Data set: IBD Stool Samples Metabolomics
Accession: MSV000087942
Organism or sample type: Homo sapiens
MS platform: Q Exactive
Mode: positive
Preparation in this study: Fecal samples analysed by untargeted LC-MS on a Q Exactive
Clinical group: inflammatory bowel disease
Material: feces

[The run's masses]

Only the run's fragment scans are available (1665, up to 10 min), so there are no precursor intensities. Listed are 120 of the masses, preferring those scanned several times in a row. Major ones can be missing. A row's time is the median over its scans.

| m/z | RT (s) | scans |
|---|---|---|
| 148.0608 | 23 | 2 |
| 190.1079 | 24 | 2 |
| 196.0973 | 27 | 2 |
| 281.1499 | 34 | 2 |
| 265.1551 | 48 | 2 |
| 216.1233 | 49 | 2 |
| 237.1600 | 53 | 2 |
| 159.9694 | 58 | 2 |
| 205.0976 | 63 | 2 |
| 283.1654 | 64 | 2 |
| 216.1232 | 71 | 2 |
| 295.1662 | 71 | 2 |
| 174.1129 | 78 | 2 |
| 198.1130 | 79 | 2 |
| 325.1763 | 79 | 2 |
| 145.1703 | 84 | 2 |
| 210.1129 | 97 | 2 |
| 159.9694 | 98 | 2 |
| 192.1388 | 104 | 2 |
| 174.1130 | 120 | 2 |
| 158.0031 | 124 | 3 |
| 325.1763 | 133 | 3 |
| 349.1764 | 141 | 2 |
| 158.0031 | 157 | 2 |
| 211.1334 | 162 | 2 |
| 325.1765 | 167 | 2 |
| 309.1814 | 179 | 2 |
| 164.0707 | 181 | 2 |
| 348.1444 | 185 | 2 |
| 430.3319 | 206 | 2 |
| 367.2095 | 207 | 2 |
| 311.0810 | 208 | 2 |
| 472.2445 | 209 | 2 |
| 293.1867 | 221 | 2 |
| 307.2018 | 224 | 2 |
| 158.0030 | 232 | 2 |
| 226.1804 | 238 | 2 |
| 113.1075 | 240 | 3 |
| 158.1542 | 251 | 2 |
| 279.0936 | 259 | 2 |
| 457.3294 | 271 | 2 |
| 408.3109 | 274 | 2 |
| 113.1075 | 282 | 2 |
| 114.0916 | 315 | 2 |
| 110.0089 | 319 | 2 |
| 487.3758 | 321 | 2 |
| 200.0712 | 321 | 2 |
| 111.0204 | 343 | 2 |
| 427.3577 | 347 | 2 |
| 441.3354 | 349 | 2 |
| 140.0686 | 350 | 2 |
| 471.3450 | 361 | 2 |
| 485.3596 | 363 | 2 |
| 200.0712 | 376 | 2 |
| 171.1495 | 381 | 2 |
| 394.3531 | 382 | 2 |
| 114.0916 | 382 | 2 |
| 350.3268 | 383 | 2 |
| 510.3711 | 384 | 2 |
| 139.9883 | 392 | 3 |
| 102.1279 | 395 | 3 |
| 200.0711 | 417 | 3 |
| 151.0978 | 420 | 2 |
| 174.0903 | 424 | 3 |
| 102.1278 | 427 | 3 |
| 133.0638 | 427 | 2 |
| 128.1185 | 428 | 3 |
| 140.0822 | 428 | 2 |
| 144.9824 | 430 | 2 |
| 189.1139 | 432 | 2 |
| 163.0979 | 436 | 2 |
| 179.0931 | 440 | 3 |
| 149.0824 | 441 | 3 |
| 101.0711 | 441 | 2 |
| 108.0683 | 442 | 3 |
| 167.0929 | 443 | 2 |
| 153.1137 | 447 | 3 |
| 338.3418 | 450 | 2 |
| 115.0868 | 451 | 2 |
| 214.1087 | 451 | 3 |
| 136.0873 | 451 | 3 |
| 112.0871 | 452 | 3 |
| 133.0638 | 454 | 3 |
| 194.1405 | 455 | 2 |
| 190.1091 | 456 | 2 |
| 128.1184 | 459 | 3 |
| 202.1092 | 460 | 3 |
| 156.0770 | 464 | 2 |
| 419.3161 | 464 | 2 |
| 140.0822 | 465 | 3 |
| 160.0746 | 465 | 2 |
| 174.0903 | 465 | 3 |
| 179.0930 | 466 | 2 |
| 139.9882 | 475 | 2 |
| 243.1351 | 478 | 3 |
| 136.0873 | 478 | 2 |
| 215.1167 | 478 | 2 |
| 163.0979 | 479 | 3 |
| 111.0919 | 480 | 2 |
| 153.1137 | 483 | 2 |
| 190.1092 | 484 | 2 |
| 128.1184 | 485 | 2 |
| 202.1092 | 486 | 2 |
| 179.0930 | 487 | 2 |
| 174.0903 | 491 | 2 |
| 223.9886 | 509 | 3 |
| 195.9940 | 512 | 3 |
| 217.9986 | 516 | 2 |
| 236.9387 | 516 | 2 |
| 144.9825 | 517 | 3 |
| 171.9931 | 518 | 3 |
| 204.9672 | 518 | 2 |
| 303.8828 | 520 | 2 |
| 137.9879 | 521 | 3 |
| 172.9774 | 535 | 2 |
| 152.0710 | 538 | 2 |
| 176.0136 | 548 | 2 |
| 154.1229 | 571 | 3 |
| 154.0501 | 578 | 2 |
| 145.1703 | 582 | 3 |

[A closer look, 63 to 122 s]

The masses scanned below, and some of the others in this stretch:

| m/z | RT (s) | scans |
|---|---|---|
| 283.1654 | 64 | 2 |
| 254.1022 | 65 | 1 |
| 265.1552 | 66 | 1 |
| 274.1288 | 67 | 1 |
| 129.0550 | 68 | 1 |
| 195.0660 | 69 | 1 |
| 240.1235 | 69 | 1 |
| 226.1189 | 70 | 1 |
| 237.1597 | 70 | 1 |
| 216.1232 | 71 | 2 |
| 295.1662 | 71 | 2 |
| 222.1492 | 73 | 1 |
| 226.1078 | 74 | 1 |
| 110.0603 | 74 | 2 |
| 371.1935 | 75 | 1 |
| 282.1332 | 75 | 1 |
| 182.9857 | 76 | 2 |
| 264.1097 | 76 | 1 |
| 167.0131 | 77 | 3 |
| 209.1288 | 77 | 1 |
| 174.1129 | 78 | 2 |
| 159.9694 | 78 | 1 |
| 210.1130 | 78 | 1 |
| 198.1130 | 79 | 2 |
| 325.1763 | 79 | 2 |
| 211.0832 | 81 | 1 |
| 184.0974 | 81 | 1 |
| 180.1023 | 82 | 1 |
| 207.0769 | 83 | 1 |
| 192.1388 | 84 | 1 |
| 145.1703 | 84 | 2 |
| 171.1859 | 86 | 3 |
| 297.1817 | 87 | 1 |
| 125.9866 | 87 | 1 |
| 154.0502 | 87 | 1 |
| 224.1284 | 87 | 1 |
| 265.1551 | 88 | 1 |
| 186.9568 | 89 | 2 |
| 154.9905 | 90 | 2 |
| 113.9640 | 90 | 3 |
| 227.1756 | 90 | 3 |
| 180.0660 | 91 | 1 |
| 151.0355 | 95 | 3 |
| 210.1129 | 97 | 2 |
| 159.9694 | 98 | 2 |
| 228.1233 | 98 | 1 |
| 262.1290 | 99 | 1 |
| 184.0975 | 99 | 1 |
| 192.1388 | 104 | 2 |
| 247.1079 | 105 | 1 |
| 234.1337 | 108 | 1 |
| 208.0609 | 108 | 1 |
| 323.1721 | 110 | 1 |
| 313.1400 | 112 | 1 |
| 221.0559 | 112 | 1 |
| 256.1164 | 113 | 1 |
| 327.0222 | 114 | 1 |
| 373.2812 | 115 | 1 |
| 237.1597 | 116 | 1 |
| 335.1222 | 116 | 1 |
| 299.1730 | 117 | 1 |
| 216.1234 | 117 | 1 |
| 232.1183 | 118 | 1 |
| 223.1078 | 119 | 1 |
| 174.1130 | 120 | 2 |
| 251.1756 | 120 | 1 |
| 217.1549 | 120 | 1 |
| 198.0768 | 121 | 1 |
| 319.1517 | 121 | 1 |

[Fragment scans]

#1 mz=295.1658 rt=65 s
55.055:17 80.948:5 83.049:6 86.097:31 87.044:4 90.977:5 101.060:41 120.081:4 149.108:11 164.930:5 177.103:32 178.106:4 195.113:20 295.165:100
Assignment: Ion C15H23N2O4+, likely [M+H]+ of C15H22N2O4; structure open. This scan alone may not settle the call.
Structure candidates for C15H22N2O4 [M+H]+, most likely first:
H-Leu-Tyr-OH, CC(C)CC(N)C(=O)NC(Cc1ccc(O)cc1)C(=O)O 0.14
Ile-Tyr, CCC(C)C(N)C(=O)NC(Cc1ccc(O)cc1)C(=O)O 0.08
not listed 0.78
Annotated peaks:
55.055 C4H7+
83.049 C5H7O+
86.097 C5H12N+
87.044 C4H7O2+
101.060 C5H9O2+
120.081 C8H10N+
149.108 C9H13N2+
177.103 C10H13N2O+
195.113 C10H15N2O2+
295.165 precursor

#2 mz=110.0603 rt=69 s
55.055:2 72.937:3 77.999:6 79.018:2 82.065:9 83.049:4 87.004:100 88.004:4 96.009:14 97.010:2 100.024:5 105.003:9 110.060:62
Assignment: Ion formula C6H8NO+; adduct and structure open. This scan alone may not settle the call. Much of the strong signal is not assigned to this ion.

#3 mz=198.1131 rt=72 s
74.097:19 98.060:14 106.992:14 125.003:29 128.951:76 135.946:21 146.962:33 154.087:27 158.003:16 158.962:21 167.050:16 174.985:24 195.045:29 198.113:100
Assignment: Tentative composition C10H16NO3+. Another ion of the same compound would help confirm this. Much of the strong signal is not assigned to this ion.

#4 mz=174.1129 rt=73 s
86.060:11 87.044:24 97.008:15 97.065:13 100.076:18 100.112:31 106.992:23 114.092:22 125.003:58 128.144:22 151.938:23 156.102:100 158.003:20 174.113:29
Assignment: Ion C8H16NO3+, likely [M+H]+ of C8H15NO3; structure open.
Annotated peaks:
86.060 C4H8NO+
87.044 C4H7O2+
97.065 C6H9O+
100.076 C5H10NO+
100.112 C6H14N+
114.092 C6H12NO+
156.102 C8H14NO2+
174.113 precursor

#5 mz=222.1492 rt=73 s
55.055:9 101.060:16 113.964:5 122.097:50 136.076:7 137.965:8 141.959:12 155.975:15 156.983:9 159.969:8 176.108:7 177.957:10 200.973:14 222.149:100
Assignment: Ion formula C13H20NO2+; adduct and structure open.
Annotated peaks:
55.055 C4H7+
101.060 C5H9O2+
122.097 C8H12N+
136.076 C8H10NO+
176.108 C11H14NO+
222.149 precursor

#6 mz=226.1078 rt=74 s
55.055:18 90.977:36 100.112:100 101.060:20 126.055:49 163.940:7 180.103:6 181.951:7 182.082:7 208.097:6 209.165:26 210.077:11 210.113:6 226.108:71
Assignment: Ion formula C11H16NO4+; adduct and structure open.

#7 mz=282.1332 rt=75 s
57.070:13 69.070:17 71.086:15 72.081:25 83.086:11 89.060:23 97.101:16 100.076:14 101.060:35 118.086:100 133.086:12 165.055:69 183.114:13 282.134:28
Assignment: Ion C14H20NO5+, likely [M+H]+ of C14H19NO5; structure open.
Annotated peaks:
57.070 C4H9+
69.070 C5H9+
71.086 C5H11+
72.081 C4H10N+
83.086 C6H11+
89.060 C4H9O2+
97.101 C7H13+
100.076 C5H10NO+
101.060 C5H9O2+
118.086 C5H12NO2+
133.086 C6H13O3+
165.055 C9H9O3+
282.134 precursor

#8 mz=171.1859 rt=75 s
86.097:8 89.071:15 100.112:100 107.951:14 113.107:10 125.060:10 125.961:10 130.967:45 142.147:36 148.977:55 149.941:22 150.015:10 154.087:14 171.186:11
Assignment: Ion formula C10H23N2+; adduct and structure open. This scan alone may not settle the call. Much of the strong signal is not assigned to this ion.

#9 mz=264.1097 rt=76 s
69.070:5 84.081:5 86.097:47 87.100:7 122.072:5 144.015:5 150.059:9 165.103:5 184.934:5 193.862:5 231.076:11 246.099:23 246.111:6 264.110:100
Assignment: Formula candidates: C11H14N5O3+ 0.94. If right, neutral C11H13N5O3, [M+H]+. Assuming C11H14N5O3+: fragments: 246.099 C11H12N5O2+, 165.103 C9H13N2O+, 122.072 C6H8N3+, 84.081 C5H10N+, 69.070 C5H9+. Neutral losses: H2O to 246.099.

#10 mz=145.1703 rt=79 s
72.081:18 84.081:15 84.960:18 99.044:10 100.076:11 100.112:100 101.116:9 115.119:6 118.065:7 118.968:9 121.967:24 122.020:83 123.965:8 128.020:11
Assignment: Ion C8H21N2+, likely [M+H]+ of C8H20N2; structure open. Much of the strong signal is not assigned to this ion.

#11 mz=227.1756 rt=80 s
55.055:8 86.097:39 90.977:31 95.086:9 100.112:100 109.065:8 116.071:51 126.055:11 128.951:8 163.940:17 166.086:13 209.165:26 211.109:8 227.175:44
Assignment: Ion C12H23N2O2+, likely [M+H]+ of C12H22N2O2; structure open.
Structure candidates for C12H22N2O2 [M+H]+, most likely first:
1,8-diazacyclotetradecane-2,7-dione, O=C1CCCCC(=O)NCCCCCCN1 0.06
Cyclo(L-leucyl-leucyl), CC(C)CC1NC(=O)C(CC(C)C)NC1=O 0.05
not listed 0.89
Annotated peaks:
55.055 C4H7+
86.097 C5H12N+
95.086 C7H11+
100.112 C6H14N+
109.065 C7H9O+
116.071 C5H10NO2+
126.055 C6H8NO2+
209.165 C12H21N2O+
227.175 precursor

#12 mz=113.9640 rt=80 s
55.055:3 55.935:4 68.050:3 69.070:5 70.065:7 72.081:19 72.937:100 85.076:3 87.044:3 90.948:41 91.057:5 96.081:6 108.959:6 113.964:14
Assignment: Reads as iron adduct ion (FeC2H4NO+).

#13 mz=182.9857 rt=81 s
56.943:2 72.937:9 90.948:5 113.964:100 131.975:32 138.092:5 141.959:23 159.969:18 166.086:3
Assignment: Reads as inorganic or metal-containing ion.

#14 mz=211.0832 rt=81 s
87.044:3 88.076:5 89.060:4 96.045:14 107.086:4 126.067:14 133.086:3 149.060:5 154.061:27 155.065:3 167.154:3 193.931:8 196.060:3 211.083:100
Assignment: Ion C8H11N4O3+, likely [M+H]+ of C8H10N4O3; structure open.
Structure candidates for C8H10N4O3 [M+H]+, most likely first:
1,3,7-trimethyluric acid, Cn1c(=O)c2c(nc(O)n2C)n(C)c1=O 0.40
1,7,9-trimethyl-3H-purine-2,6,8-trione, Cn1c(=O)[nH]c2c(c1=O)n(C)c(=O)n2C 0.12
1,3,9-trimethyluric acid, Cn1c(=O)c2[nH]c(=O)n(C)c2n(C)c1=O 0.10
not listed 0.38
Annotated peaks:
87.044 C4H7O2+
89.060 C4H9O2+
96.045 C5H6NO+
126.067 C5H8N3O+
154.061 C6H8N3O2+
196.060 C7H8N4O3+•
211.083 precursor

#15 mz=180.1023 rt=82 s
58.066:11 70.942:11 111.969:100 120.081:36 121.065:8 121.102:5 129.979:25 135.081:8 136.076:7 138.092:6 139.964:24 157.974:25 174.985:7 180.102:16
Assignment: Ion formula C10H14NO2+; adduct and structure open. This scan alone may not settle the call. Much of the strong signal is not assigned to this ion.

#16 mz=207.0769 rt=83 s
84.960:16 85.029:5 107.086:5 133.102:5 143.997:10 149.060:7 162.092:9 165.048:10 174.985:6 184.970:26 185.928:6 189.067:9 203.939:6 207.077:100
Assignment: Tentative composition C10H11N2O3+. This scan alone may not settle the call.

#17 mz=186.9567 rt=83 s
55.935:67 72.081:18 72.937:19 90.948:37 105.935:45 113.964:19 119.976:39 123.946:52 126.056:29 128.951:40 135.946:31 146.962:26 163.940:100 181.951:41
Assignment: Reads as inorganic or metal-containing ion.

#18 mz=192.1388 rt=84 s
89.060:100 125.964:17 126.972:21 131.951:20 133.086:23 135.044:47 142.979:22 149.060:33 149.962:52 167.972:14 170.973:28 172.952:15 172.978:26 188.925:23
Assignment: Ion formula C12H18NO+; adduct and structure open. This scan alone may not settle the call. Much of the strong signal is not assigned to this ion.

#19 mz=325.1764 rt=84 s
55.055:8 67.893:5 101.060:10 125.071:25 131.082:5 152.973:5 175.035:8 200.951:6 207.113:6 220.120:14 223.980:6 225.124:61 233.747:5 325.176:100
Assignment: Formula candidates: C16H25N2O5+ 0.56. If right, neutral C16H24N2O5, [M+H]+. Assuming C16H25N2O5+: fragments: 225.124 C11H17N2O3+, 207.113 C11H15N2O2+, 175.035 C5H7N2O5+, 131.082 C5H11N2O2+, 125.071 C6H9N2O+, 101.060 C5H9O2+, 55.055 C4H7+.

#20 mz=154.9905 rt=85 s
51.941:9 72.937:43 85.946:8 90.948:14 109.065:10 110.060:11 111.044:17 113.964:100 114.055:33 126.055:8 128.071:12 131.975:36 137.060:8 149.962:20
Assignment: Reads as iron adduct ion (FeC4H7N2O+).

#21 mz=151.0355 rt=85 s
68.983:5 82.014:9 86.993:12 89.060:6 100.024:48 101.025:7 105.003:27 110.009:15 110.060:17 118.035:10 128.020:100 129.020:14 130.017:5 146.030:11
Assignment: Reads as magnesium adduct ion (MgC5H7N2O2+).

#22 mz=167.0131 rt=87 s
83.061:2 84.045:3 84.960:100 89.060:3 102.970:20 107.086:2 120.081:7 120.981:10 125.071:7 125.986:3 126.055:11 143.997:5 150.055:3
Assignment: Reads as calcium adduct ion (CaC5H7N2O2+).

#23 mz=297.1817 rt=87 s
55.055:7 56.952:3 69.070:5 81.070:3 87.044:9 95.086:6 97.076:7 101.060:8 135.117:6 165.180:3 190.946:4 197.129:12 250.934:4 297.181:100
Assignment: Tentative composition C15H25N2O4+. This scan alone may not settle the call.
Annotated peaks:
55.055 C4H7+
69.070 C5H9+
81.070 C6H9+
87.044 C4H7O2+
95.086 C7H11+
97.076 C5H9N2+
101.060 C5H9O2+
135.117 C10H15+
197.129 C10H17N2O2+
297.181 precursor

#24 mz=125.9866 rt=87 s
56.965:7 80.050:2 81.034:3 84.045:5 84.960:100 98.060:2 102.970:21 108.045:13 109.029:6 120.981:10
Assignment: Reads as calcium adduct ion (CaC3H4NO2+).

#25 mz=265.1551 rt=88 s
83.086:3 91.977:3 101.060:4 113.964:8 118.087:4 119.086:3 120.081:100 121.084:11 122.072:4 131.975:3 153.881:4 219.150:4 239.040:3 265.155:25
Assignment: Ion C14H21N2O3+, likely [M+H]+ of C14H20N2O3; structure open. Class: Carboxylic acids and derivatives.
Structure candidates for C14H20N2O3 [M+H]+, most likely first:
Phenylalanylvaline, CC(C)C(NC(=O)C(N)Cc1ccccc1)C(=O)O 0.09
CC(C)C(NC(=O)CNCc1ccccc1)C(=O)O 0.05
not listed 0.86
Annotated peaks:
101.060 C5H9O2+
118.087 C5H12NO2+
120.081 C8H10N+
219.150 C13H19N2O+
265.155 precursor

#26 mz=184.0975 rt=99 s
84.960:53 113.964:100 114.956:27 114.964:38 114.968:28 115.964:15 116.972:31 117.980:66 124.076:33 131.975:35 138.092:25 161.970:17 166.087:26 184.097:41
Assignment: Tentative composition C9H14NO3+. Much of the strong signal is not assigned to this ion.

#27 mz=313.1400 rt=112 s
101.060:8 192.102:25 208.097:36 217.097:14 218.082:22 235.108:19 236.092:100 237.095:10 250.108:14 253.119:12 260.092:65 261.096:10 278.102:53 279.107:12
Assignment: Ion C14H21N2O6+, likely [M+H]+ of C14H20N2O6; structure open.
Annotated peaks:
101.060 C5H9O2+
192.102 C11H14NO2+
208.097 C11H14NO3+
217.097 C12H13N2O2+
218.082 C12H12NO3+
235.108 C12H15N2O3+
236.092 C12H14NO4+
250.108 C13H16NO4+
253.119 C12H17N2O4+
260.092 C14H14NO4+
278.102 C14H16NO5+

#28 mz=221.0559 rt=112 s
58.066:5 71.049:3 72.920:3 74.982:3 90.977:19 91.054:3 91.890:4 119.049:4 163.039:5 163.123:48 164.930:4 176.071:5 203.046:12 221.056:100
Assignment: Neutral losses: H2O to 203.046. Fragments with one fitting formula: 91.054 C7H7+, 71.049 C4H7O+.

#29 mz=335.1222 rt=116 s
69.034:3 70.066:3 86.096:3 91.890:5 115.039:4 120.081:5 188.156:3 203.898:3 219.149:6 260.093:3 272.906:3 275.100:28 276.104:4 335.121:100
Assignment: Comes out with scan 27, and the two masses fit one molecule, C14H20N2O6, as [M+H]+ there and [M+Na]+ here. Going by this scan only: Neutral losses: C2H4O2 to 275.100. Fragments with one fitting formula: 120.081 C8H10N+, 115.039 C5H7O3+, 86.096 C5H12N+, 70.066 C4H8N+, 69.034 C4H5O+. Possible markers: 120.081 (phenylalanine immonium).

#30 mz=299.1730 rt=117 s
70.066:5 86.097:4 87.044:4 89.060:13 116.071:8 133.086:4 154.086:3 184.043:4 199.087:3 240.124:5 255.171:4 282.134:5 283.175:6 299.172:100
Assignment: Fragments with one fitting formula: 154.086 C8H12NO2+, 133.086 C6H13O3+, 116.071 C5H10NO2+, 89.060 C4H9O2+, 87.044 C4H7O2+, 86.097 C5H12N+, 70.066 C4H8N+. Possible markers: 133.086 (polyethylene glycol unit), 89.060 (polyethylene glycol unit), 86.097 (leucine or isoleucine immonium).

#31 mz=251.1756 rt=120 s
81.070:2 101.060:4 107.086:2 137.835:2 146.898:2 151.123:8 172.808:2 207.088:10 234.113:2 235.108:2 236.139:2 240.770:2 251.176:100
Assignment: Tentative composition C14H23N2O2+.

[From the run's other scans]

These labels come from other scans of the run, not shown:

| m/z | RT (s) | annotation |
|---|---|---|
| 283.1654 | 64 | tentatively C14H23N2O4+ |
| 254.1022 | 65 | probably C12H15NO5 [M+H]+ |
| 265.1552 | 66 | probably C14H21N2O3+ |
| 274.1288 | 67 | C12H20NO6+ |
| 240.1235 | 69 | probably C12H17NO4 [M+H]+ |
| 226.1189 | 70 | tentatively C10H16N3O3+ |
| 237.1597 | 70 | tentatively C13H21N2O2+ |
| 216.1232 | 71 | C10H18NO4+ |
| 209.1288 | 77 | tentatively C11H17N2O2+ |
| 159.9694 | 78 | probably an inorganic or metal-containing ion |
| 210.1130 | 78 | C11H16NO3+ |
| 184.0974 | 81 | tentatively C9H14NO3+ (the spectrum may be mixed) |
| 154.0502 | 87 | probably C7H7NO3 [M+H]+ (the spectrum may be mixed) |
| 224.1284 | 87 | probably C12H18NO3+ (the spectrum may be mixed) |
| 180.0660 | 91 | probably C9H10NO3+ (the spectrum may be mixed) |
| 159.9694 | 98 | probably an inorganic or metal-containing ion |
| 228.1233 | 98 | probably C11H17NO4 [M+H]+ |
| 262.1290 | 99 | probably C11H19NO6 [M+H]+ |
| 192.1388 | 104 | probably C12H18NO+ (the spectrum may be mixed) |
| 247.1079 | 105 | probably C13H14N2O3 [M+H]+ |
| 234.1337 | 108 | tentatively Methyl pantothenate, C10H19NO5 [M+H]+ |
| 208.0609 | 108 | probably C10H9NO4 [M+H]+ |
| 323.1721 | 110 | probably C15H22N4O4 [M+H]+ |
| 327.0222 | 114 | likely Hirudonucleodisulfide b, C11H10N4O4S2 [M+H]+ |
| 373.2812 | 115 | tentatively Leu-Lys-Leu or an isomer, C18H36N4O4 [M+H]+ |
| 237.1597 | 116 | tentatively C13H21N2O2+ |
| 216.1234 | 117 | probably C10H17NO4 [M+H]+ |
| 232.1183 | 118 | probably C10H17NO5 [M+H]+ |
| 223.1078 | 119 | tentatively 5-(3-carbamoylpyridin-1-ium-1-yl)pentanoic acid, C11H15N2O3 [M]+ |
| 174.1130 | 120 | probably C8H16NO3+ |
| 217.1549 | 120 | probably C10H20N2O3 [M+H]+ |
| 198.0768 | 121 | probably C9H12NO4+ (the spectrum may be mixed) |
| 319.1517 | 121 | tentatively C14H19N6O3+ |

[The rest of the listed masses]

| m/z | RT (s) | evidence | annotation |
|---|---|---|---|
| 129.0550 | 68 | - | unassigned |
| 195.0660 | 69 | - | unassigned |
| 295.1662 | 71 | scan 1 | probably C15H22N2O4 [M+H]+ |
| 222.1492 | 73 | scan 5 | C13H20NO2+ |
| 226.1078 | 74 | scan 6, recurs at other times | probably C11H16NO4+ (perhaps background, or a peak's tail) |
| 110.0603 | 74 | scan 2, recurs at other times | probably C6H8NO+ (the spectrum may be mixed) (perhaps background, or a peak's tail) |
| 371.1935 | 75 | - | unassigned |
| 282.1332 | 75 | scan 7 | probably C14H19NO5 [M+H]+ |
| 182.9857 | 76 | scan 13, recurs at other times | probably an inorganic or metal-containing ion (perhaps background, or a peak's tail) |
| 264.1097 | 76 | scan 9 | unassigned |
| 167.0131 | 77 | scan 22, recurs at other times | probably a calcium adduct ion (perhaps background, or a peak's tail) |
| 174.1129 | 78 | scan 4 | probably C8H15NO3 [M+H]+ |
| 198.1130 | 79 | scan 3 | tentatively C10H16NO3+ (the spectrum may be mixed) |
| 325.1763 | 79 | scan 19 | unassigned |
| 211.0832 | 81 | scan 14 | probably C8H10N4O3 [M+H]+ |
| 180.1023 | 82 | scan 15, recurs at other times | probably C10H14NO2+ (the spectrum may be mixed) (perhaps background, or a peak's tail) |
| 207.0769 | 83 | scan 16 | tentatively C10H11N2O3+ |
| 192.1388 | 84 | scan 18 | probably C12H18NO+ (the spectrum may be mixed) |
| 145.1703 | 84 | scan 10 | probably C8H20N2 [M+H]+ (the spectrum may be mixed) |
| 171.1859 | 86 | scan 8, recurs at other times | probably C10H23N2+ (the spectrum may be mixed) (perhaps background, or a peak's tail) |
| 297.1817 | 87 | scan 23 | tentatively C15H25N2O4+ |
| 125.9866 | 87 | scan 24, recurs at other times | probably a calcium adduct ion (perhaps background, or a peak's tail) |
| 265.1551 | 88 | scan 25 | probably C14H20N2O3 [M+H]+ |
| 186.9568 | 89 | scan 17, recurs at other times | probably an inorganic or metal-containing ion (perhaps background, or a peak's tail) |
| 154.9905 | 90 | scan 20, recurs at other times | probably an iron adduct ion (perhaps background, or a peak's tail) |
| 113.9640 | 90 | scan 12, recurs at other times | probably an iron adduct ion (perhaps background, or a peak's tail) |
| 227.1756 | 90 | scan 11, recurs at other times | probably C12H22N2O2 [M+H]+ (perhaps background, or a peak's tail) |
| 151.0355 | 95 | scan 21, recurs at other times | probably a magnesium adduct ion (perhaps background, or a peak's tail) |
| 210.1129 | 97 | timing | probably [M+H-H2O]+ of the molecule that gives 228.1233 (C11H17NO4) |
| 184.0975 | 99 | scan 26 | tentatively C9H14NO3+ (the spectrum may be mixed) |
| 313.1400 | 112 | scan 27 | probably C14H20N2O6 [M+H]+ |
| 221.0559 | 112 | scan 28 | unassigned |
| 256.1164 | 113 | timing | probably [M+Na]+ of the molecule that gives 234.1337 (tentatively Methyl pantothenate) |
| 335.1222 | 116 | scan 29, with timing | probably [M+Na]+ of the molecule that gives 313.1400 (C14H20N2O6) |
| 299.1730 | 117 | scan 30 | unassigned |
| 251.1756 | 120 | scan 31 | tentatively C14H23N2O2+ |

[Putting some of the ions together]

- At 98 s, 2 masses probably come from one molecule, C11H17NO4: 228.1233 [M+H]+ and 210.1129 [M+H-H2O]+.
- At 108 s, 2 masses probably come from one molecule, tentatively Methyl pantothenate (C10H19NO5): 234.1337 [M+H]+ and 256.1164 [M+Na]+.
- At 112 s, 2 masses probably come from one molecule, C14H20N2O6: 313.1400 [M+H]+ and 335.1222 [M+Na]+.